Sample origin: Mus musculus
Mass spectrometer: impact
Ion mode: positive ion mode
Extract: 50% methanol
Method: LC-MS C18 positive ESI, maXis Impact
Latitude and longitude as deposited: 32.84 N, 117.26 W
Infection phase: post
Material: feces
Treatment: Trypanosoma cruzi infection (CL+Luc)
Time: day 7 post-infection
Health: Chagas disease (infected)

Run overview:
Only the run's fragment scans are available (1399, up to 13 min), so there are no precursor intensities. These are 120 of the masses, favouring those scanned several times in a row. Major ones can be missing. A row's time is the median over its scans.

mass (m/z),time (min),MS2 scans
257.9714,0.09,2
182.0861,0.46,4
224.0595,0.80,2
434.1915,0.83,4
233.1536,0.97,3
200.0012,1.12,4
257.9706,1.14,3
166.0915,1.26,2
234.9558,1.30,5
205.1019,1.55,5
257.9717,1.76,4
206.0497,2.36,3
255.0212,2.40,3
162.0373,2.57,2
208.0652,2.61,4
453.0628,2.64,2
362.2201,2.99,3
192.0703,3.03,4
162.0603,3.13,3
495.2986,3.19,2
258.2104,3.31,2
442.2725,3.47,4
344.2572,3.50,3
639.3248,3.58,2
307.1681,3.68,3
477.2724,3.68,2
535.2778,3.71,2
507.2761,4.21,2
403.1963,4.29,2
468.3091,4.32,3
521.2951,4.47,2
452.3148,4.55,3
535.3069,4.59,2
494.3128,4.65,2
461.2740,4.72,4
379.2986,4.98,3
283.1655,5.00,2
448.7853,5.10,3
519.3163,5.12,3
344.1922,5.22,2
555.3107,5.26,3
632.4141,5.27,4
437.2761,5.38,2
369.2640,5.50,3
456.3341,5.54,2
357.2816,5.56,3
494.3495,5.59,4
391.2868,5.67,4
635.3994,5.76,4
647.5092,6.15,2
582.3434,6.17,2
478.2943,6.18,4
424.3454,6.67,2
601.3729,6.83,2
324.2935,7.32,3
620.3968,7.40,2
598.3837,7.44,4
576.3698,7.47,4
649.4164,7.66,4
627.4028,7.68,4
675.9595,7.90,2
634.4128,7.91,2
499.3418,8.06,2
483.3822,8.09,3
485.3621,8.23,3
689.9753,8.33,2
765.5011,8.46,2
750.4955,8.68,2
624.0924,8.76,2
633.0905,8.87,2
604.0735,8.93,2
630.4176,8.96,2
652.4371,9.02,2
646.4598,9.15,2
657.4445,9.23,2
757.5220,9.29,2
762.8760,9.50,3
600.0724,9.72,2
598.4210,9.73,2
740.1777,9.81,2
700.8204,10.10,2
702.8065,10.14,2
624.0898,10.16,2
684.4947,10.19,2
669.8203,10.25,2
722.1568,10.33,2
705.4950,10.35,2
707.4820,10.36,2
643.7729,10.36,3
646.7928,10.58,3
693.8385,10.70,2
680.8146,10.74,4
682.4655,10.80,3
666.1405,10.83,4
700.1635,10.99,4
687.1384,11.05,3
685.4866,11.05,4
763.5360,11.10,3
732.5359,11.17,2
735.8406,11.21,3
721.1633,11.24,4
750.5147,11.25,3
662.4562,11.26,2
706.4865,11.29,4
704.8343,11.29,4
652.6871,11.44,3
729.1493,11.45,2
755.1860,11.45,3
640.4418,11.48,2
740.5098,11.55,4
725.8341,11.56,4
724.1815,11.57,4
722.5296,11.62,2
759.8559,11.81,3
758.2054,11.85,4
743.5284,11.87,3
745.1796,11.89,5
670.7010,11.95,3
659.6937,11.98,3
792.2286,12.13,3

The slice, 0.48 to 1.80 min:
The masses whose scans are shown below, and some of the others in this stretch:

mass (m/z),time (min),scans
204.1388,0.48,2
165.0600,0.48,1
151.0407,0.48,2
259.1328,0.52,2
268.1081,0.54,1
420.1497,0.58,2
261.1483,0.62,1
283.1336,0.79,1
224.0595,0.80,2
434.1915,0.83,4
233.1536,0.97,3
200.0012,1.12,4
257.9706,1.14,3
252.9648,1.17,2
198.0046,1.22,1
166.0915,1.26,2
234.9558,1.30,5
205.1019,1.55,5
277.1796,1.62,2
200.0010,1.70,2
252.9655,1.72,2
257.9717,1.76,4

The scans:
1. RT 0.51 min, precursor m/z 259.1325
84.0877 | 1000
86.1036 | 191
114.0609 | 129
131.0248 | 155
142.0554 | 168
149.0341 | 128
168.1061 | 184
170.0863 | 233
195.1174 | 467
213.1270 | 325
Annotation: Precursor loses CH2O2 to 213.1270, CH2O2 + H2O to 195.1174. No formula scored well. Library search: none.

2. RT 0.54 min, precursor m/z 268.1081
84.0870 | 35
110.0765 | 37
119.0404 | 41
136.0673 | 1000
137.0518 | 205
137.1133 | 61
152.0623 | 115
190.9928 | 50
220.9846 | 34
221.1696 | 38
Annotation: Ion formula probably C10H14N5O4+. This scan alone may not settle the call. Some main peaks are unassigned, so the spectrum may be mixed.

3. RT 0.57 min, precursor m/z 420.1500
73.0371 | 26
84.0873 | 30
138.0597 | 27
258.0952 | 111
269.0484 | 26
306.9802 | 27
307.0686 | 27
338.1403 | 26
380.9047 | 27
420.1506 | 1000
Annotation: Ion formula probably C15H27NNaO11+. This scan alone may not settle the call.
Assigned peaks:
  258.0952 C9H17NNaO6+
  269.0484 C6H14NaO10+
  307.0686 C11H15O10+
  420.1506 C15H27NNaO11+ precursor
Chance of each structure for C15H27NO11 [M+Na]+:
  beta-Galp-(1->4)-GlcpNAc-OMe, COC1OC(CO)C(OC2OC(CO)C(O)C(O)C2O)C(O)C1NC(C)=O: 9%
  COCC1OC(O)C(NC(C)=O)C(OC2OC(CO)C(O)C(O)C2O)C1O: 7%
  COC1OC(CO)C(O)C(OC2OC(CO)C(O)C(O)C2O)C1NC(C)=O: 4%
  COC1OC(COC2OC(CO)C(O)C(O)C2O)C(O)C(O)C1NC(C)=O: 4%
  COC1OC(CNC(C)=O)C(OC2OC(CO)C(O)C(O)C2O)C(O)C1O: 3%
  something else: 73%

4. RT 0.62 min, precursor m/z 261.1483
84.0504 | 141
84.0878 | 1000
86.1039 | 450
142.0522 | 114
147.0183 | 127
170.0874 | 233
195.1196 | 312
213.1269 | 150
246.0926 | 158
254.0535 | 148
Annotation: Ion formula probably C11H21N2O5+. This scan alone may not settle the call. Some main peaks are unassigned, so the spectrum may be mixed.

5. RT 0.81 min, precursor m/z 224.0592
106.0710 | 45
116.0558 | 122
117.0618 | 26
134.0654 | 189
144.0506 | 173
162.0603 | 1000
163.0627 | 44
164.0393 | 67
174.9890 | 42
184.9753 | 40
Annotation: Ion formula probably C7H14NO5S+. Another ion of the same compound would help confirm this.
Assigned peaks:
  134.0654 C5H12NOS+ (C2H2O4 lost)
  162.0603 C6H12NO2S+ (CH2O3 lost)
  164.0393 C5H10NO3S+ (C2H4O2 lost)

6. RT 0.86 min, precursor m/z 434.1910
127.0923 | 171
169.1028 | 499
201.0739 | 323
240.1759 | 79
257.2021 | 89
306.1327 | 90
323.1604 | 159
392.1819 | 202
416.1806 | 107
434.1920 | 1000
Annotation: Likely formula C17H31N5O4S2 ([M+H]+, ion C17H32N5O4S2+). This scan alone may not settle the call.
Assigned peaks:
  169.1028 C13H13+
  201.0739 C13H13S+
  306.1327 C12H24N3O2S2+
  323.1604 C12H27N4O2S2+
  392.1819 C15H30N5O3S2+ (C2H2O lost)
  416.1806 C17H30N5O3S2+ (H2O lost)
  434.1920 C17H32N5O4S2+ precursor

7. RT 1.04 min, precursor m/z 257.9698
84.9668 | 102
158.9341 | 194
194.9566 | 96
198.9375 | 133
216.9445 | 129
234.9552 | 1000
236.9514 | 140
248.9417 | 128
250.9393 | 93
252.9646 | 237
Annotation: Likely inorganic or metal-containing ion. This scan alone may not settle the call.

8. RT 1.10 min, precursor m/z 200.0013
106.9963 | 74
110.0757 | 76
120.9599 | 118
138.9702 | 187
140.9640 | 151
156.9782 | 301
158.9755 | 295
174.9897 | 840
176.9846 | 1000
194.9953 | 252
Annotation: Likely inorganic or metal-containing ion.

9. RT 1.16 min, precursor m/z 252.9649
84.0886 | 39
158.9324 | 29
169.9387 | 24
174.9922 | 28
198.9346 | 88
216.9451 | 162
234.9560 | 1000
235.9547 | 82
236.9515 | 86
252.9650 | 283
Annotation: Likely inorganic or metal-containing ion.

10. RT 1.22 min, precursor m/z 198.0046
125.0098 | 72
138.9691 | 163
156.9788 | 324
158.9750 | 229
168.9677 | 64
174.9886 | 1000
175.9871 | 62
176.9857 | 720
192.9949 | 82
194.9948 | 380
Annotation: Likely inorganic or metal-containing ion.

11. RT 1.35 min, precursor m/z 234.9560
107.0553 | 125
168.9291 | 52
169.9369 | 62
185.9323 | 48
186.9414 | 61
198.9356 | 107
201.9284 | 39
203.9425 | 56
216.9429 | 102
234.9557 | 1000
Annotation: Likely inorganic or metal-containing ion.

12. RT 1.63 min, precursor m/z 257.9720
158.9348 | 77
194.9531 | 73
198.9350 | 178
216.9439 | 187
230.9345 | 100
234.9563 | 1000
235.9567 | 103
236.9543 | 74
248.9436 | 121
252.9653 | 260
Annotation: Likely inorganic or metal-containing ion.

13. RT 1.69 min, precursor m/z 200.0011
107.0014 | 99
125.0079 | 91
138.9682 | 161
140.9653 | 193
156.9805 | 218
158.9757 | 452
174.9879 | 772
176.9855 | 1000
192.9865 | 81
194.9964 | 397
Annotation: Likely inorganic or metal-containing ion.

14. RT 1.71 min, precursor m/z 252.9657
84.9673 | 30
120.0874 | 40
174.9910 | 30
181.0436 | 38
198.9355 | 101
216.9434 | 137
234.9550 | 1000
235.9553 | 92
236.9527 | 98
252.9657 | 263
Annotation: Likely inorganic or metal-containing ion.

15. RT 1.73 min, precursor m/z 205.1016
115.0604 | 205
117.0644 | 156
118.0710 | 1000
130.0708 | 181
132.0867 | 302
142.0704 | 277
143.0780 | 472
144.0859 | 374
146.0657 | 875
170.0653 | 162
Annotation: Precursor loses H2O + NH3 to 170.0653, C2H5NO2 to 130.0708. No formula scored well. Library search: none.

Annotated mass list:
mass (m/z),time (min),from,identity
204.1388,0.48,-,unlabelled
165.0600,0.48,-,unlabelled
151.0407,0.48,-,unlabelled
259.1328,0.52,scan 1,unlabelled
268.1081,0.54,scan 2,tentatively C10H14N5O4+ (the spectrum may be mixed)
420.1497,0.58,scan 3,tentatively C15H27NNaO11+
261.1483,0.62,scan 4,tentatively C11H21N2O5+ (the spectrum may be mixed)
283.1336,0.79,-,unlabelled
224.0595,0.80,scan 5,tentatively C7H14NO5S+
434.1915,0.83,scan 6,probably C17H31N5O4S2 [M+H]+
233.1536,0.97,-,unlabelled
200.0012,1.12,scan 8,probably an inorganic or metal-containing ion
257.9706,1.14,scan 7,probably an inorganic or metal-containing ion
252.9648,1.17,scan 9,probably an inorganic or metal-containing ion
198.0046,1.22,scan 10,probably an inorganic or metal-containing ion
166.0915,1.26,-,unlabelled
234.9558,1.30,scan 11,probably an inorganic or metal-containing ion
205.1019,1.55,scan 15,unlabelled
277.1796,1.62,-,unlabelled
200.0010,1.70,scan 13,probably an inorganic or metal-containing ion
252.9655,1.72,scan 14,probably an inorganic or metal-containing ion
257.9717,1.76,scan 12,probably an inorganic or metal-containing ion